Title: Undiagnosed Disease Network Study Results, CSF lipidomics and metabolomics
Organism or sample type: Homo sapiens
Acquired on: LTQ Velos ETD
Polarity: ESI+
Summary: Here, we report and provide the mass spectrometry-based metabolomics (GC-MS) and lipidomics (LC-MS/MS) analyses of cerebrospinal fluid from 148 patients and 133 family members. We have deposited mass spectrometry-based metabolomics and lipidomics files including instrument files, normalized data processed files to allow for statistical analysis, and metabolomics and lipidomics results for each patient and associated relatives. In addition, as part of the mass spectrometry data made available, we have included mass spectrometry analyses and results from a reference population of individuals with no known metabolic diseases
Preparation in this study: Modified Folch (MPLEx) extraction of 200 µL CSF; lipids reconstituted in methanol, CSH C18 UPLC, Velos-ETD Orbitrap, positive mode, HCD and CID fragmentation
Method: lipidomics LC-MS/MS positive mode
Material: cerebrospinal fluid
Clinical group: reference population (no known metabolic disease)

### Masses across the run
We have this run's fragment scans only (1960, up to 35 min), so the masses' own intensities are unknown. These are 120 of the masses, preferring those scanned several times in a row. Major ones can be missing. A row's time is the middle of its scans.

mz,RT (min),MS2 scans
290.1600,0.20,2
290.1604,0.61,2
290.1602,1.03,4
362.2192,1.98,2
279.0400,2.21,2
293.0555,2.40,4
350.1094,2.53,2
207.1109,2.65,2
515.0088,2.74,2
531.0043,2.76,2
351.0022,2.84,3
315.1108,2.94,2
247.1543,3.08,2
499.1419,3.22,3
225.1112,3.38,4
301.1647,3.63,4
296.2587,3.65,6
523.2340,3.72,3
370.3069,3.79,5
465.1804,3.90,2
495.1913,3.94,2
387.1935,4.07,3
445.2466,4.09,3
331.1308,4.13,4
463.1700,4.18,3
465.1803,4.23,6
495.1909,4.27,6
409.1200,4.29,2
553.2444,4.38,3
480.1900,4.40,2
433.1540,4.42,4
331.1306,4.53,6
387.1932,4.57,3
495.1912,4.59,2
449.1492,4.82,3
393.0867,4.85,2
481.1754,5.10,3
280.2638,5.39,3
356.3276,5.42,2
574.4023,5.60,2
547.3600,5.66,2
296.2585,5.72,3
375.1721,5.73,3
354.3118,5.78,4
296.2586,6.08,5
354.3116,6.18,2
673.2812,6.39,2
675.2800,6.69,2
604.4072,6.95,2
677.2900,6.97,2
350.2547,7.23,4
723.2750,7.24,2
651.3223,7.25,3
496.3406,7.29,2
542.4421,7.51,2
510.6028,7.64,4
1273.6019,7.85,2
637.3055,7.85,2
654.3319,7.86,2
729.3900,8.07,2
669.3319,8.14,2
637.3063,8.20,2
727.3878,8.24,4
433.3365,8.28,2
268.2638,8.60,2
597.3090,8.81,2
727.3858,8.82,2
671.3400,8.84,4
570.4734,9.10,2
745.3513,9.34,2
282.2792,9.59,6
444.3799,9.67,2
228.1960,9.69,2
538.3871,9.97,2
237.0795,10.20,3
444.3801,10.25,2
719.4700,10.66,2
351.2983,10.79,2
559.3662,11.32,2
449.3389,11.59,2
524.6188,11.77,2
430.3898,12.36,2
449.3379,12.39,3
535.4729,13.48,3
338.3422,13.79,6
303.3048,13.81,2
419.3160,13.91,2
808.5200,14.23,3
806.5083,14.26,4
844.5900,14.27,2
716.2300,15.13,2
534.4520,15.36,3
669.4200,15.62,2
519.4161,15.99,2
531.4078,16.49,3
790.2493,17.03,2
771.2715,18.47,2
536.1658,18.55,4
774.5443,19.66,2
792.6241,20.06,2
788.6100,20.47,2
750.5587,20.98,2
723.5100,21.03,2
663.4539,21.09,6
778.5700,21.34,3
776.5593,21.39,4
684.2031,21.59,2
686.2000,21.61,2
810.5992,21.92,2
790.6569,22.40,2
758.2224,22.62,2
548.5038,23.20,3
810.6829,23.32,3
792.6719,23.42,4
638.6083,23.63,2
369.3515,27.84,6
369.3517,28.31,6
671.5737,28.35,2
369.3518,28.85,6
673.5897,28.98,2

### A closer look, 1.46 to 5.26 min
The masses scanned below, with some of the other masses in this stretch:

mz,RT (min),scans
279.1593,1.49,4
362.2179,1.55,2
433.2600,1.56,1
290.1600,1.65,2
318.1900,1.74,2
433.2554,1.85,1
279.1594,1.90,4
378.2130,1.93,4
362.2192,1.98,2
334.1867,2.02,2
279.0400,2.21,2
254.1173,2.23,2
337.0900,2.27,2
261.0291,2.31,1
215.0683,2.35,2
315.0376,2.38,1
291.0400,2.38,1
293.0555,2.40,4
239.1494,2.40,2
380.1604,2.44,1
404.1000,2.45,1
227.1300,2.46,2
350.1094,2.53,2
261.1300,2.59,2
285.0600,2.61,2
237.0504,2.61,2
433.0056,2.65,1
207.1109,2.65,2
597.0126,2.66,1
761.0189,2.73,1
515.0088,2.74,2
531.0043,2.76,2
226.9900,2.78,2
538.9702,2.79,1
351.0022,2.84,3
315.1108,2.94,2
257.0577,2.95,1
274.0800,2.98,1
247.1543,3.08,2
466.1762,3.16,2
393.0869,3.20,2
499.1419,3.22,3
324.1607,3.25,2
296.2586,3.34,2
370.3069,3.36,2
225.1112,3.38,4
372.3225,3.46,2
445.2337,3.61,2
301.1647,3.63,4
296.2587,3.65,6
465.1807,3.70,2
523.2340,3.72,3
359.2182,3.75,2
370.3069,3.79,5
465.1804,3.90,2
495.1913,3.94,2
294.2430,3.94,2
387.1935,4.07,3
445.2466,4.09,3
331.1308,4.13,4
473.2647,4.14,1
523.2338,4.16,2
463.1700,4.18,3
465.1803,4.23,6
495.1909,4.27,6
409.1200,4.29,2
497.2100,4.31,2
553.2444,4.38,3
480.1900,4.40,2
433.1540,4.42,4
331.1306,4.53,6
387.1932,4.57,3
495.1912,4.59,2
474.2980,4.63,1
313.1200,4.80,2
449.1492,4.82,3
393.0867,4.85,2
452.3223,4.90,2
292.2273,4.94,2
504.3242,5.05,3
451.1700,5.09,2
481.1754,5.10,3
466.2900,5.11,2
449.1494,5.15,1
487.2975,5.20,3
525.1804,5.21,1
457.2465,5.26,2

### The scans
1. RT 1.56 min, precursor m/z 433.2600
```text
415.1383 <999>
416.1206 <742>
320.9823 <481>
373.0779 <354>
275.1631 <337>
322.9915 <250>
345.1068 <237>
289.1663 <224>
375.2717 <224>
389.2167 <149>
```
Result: Ion formula probably C25H37O6+. A better scan would help confirm this. Much of the strong signal is not assigned to this ion.

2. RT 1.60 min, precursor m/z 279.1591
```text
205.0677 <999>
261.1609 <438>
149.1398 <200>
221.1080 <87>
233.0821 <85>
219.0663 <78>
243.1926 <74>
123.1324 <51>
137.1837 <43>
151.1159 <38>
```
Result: Composition C16H23O4+; not identified further. A better scan would help confirm this. Much of the strong signal is not assigned to this ion.

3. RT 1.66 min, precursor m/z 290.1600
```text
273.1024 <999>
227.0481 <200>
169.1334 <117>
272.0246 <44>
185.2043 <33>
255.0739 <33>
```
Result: Composition C13H24NO6+; not identified further. A better scan would help confirm this. Much of the strong signal is not assigned to this ion.

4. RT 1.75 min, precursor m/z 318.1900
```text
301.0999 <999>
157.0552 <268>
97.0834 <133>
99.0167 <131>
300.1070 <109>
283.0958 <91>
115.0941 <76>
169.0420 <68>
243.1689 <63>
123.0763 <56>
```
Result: Composition C15H28NO6+; not identified further. A better scan would help confirm this. Much of the strong signal is not assigned to this ion.

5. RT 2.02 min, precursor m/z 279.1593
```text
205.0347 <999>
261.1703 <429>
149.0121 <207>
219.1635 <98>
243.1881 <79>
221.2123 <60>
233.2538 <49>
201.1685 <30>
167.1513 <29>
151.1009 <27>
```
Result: Composition C16H23O4+; not identified further. A better scan would help confirm this. Much of the strong signal is not assigned to this ion.

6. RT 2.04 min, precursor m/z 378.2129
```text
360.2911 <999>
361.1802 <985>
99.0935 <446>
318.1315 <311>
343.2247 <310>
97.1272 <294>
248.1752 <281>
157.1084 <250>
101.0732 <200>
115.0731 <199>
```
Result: Ion formula probably C17H32NO8+. A better scan would help confirm this.

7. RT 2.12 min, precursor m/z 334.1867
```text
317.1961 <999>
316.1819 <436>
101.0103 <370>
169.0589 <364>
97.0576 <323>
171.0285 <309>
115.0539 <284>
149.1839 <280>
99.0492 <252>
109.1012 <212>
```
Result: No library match. No formula scored well. By mass alone: 115.0539 C9H7+, 109.1012 C8H13+.

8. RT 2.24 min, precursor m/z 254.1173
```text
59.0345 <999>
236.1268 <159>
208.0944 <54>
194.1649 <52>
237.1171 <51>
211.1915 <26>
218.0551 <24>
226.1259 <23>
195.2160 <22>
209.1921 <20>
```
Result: Ion formula probably C16H16NO2+. A better scan would help confirm this. Much of the strong signal is not assigned to this ion.

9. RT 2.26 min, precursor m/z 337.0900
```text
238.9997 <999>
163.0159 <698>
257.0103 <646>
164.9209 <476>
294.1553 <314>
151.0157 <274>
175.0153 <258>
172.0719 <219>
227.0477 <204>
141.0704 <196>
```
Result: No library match. No formula scored well. By mass alone: 172.0719 C6H10N3O3+, 141.0704 C11H9+.

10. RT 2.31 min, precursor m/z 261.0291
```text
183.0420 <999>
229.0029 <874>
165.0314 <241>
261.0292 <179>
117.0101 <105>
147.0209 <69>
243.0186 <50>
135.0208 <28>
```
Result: Reads as metal adduct ion.

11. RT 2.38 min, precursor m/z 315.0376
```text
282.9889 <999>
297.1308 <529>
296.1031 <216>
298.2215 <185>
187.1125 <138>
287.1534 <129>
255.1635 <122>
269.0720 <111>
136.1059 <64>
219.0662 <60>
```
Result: Ion formula probably C7H18NaO8P2+. A better scan would help confirm this.

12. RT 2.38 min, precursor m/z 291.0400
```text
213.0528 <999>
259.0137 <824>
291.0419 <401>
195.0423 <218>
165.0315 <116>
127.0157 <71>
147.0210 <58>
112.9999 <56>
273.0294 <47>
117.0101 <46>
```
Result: Reads as metal adduct ion.

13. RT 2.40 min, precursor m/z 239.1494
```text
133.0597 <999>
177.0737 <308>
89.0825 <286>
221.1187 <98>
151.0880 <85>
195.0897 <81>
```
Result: Composition C10H23O6+; not identified further. A better scan would help confirm this. Much of the strong signal is not assigned to this ion.

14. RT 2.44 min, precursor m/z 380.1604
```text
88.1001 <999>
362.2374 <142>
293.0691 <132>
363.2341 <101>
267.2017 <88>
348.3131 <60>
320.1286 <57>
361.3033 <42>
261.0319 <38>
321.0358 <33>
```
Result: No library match. Formula candidates: C21H22N3O4+ 0.12.

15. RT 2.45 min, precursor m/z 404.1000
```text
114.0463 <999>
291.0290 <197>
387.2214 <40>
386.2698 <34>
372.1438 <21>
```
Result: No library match. No formula scored well.

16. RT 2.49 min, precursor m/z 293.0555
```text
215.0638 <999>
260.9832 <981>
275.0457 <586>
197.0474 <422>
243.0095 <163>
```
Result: Ion formula probably C7H19O8P2+. Another ion of the same compound would help confirm this. Much of the strong signal is not assigned to this ion.

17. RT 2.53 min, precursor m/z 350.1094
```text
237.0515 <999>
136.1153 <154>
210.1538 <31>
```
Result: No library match. No formula scored well.

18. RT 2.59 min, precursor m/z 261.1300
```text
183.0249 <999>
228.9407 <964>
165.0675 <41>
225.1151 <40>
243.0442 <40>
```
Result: Ion formula probably C10H22NaO6+. Another ion of the same compound would help confirm this. Much of the strong signal is not assigned to this ion.

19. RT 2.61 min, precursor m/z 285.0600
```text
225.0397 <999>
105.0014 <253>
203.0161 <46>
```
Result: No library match. Formula candidates: C11H8F3N4O2+ 0.43. Neutral losses: C2H4O2 to 225.0397.

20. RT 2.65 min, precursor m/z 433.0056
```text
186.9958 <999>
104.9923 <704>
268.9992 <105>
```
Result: Likely salt cluster ion: C10H15O10Na6+.

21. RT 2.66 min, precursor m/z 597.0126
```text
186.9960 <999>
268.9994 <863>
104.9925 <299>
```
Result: Likely salt cluster ion: C14H21O14Na8+.

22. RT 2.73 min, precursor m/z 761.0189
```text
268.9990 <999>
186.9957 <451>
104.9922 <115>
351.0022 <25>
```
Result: Likely salt cluster ion: C18H27O18Na10+.

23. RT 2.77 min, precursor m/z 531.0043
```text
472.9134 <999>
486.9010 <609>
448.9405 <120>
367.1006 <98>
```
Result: Reads as inorganic or metal-containing ion.

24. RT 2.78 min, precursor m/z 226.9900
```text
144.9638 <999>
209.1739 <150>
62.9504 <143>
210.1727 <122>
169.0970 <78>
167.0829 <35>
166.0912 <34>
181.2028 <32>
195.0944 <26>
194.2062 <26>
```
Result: Reads as inorganic or metal-containing ion. A better scan would help confirm this.

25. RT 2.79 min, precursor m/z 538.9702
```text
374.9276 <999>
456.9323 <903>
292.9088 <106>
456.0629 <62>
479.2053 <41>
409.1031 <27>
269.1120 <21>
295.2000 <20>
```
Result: Reads as inorganic or metal-containing ion. A better scan would help confirm this.

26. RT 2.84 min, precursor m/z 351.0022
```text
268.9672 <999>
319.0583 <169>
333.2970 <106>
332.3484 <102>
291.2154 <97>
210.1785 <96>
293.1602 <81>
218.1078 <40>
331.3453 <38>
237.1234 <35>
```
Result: Likely salt cluster ion: C8H12O8Na5+. A better scan would help confirm this.

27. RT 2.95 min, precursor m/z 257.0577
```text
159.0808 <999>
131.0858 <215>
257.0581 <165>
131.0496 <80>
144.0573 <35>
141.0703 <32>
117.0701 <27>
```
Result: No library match. Formula candidates: C11H14O5P+ 0.60; C12H14ClO4+ 0.31; C13H14KO3+ 0.09. The first would be C11H13O5P as [M+H]+. Assuming C11H14O5P+: assigned ions: 159.0808 C11H11O+, 131.0858 C10H11+, 131.0496 C9H7O+. Neutral losses: H3PO4 to 159.0808.

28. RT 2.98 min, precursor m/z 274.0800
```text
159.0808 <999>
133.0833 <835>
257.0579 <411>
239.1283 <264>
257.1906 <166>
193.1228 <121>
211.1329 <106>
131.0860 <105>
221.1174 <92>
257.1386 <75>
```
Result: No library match. No formula scored well.

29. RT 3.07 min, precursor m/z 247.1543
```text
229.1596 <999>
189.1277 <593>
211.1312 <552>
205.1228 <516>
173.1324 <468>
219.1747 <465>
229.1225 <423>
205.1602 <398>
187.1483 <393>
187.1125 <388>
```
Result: Ion formula probably C12H23O5+. The call may need more than this one scan.

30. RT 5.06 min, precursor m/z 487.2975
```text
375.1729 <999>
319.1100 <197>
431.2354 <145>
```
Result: [M+H]+ of C29H43O4P; best candidate, uncertain: CC(C)(C)c1cc2c(c(C(C)(C)C)c1)OP(=O)(O)Oc1c(cc(C(C)(C)C)cc1C(C)(C)C)C2. Class: Organic phosphoric acids and derivatives.
Candidates for C29H43O4P [M+H]+, with the chance of each:
- CC(C)(C)c1cc2c(c(C(C)(C)C)c1)OP(=O)(O)Oc1c(cc(C(C)(C)C)cc1C(C)(C)C)C2 54%
- CC(C)(C)c1ccc2c(C(C)(C)C)c1Cc1c(C(C)(C)C)ccc(c1C(C)(C)C)OP(=O)(O)O2 4%
- COP1(=O)Oc2c(cc(C(C)(C)C)cc2C(C)(C)C)-c2cc(C(C)(C)C)cc(C(C)(C)C)c2O1 4%
- CC(C)(C)c1cc2c(c(C(C)(C)C)c1)Cc1c(cc(C(C)(C)C)cc1C(C)(C)C)OP(=O)(O)O2 4%
- not listed 34%
Annotated peaks:
- 431.2354 C25H36O4P+ (loss of C4H8)
- 375.1729 C21H28O4P+ (loss of C8H16)
- 319.1100 C17H20O4P+ (loss of C12H24)

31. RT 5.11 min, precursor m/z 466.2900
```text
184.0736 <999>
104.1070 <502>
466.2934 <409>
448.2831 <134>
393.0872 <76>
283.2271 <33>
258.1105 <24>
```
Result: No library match. Formula candidates: C24H40N3O6+ 0.11. By mass alone: 104.1070 C5H14NO+. Often a marker: 104.1070 (choline); isomers are possible.

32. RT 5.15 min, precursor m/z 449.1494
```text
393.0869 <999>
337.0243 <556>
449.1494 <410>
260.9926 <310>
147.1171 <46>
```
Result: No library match. Formula candidates: C19H31O8P2+ 0.45; C24H27NaO5P+ 0.13. Neutral losses: C4H8 to 393.0869.

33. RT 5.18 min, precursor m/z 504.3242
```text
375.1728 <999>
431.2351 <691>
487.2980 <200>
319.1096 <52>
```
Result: Ion formula probably C29H47NO4P+.
Candidates for C29H43O4P [M+NH4]+, with the chance of each:
- CC(C)(C)c1cc2c(c(C(C)(C)C)c1)OP(=O)(O)Oc1c(cc(C(C)(C)C)cc1C(C)(C)C)C2 47%
- not listed 53%
Annotated peaks:
- 487.2980 C29H44O4P+ (loss of NH3)
- 431.2351 C25H36O4P+ (loss of C4H11N)
- 375.1728 C21H28O4P+ (loss of C8H19N)
- 319.1096 C17H20O4P+ (loss of C12H27N)

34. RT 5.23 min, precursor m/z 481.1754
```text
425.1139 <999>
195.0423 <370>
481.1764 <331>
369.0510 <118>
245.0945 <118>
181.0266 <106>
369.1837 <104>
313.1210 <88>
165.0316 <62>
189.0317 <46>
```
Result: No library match. Formula candidates: C20H35O9P2+ 0.35; C25H31NaO6P+ 0.16. Neutral losses: C4H8 to 425.1139.

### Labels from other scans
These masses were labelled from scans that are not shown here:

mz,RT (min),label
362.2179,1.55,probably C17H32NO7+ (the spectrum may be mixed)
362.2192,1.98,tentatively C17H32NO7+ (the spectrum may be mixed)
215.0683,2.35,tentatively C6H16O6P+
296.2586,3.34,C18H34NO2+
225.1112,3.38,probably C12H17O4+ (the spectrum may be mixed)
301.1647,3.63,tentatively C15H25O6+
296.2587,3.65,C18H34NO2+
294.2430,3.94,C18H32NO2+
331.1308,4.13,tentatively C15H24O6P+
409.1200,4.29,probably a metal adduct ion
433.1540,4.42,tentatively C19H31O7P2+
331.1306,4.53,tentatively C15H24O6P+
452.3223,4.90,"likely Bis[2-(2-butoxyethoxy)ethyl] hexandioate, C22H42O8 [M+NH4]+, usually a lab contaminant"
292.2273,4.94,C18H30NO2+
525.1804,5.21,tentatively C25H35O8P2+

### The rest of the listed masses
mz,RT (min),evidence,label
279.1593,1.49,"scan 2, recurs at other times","probably C16H23O4+ (the spectrum may be mixed) (perhaps background, or a peak's tail)"
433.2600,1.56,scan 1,tentatively C25H37O6+ (the spectrum may be mixed)
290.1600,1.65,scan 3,probably C13H24NO6+ (the spectrum may be mixed)
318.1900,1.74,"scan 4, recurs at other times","probably C15H28NO6+ (the spectrum may be mixed) (perhaps background, or a peak's tail)"
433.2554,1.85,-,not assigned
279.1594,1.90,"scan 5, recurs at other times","probably C16H23O4+ (the spectrum may be mixed) (perhaps background, or a peak's tail)"
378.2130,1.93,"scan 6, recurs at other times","tentatively C17H32NO8+ (perhaps background, or a peak's tail)"
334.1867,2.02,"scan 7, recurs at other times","not assigned (perhaps background, or a peak's tail)"
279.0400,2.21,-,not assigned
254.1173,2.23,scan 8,tentatively C16H16NO2+ (the spectrum may be mixed)
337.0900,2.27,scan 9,not assigned
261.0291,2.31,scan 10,probably a metal adduct ion
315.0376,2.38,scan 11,tentatively C7H18NaO8P2+
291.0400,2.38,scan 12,probably a metal adduct ion
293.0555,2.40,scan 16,tentatively C7H19O8P2+ (the spectrum may be mixed)
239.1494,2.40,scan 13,probably C10H23O6+ (the spectrum may be mixed)
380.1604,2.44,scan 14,not assigned
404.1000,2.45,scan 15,not assigned
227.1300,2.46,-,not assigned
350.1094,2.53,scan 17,not assigned
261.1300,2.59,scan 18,tentatively C10H22NaO6+ (the spectrum may be mixed)
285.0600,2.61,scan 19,not assigned
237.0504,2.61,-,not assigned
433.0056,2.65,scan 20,probably a salt cluster ion
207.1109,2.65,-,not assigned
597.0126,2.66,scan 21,probably a salt cluster ion
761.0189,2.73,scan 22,probably a salt cluster ion
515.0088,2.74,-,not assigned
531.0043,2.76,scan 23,probably an inorganic or metal-containing ion
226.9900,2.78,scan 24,probably an inorganic or metal-containing ion
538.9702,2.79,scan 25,probably an inorganic or metal-containing ion
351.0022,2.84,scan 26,probably a salt cluster ion
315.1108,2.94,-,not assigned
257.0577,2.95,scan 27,not assigned
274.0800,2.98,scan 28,not assigned
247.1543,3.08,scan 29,tentatively C12H23O5+
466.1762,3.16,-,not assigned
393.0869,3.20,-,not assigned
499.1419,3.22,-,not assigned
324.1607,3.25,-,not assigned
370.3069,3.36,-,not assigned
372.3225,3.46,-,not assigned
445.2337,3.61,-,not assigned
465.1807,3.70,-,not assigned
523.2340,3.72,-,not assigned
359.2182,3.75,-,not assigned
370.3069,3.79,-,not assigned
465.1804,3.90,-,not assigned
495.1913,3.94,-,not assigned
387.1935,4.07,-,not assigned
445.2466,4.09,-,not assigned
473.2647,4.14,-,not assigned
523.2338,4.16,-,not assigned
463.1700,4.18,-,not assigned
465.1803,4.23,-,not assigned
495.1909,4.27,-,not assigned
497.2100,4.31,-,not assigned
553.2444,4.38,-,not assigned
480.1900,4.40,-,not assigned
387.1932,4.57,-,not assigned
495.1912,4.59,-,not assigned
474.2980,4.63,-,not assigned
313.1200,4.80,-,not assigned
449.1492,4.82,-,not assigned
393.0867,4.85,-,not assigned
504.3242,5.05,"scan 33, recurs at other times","tentatively C29H47NO4P+ (perhaps background, or a peak's tail)"
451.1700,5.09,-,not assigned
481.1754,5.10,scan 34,not assigned
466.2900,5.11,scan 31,not assigned
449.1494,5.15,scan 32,not assigned
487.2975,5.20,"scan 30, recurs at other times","tentatively CC(C)(C)c1cc2c(c(C(C)(C)C)c1)OP(=O)(O)Oc1c(cc(C(C)(C)C)cc1C(C)(C)C)C2, C29H43O4P [M+H]+, usually a lab contaminant (perhaps background, or a peak's tail)"
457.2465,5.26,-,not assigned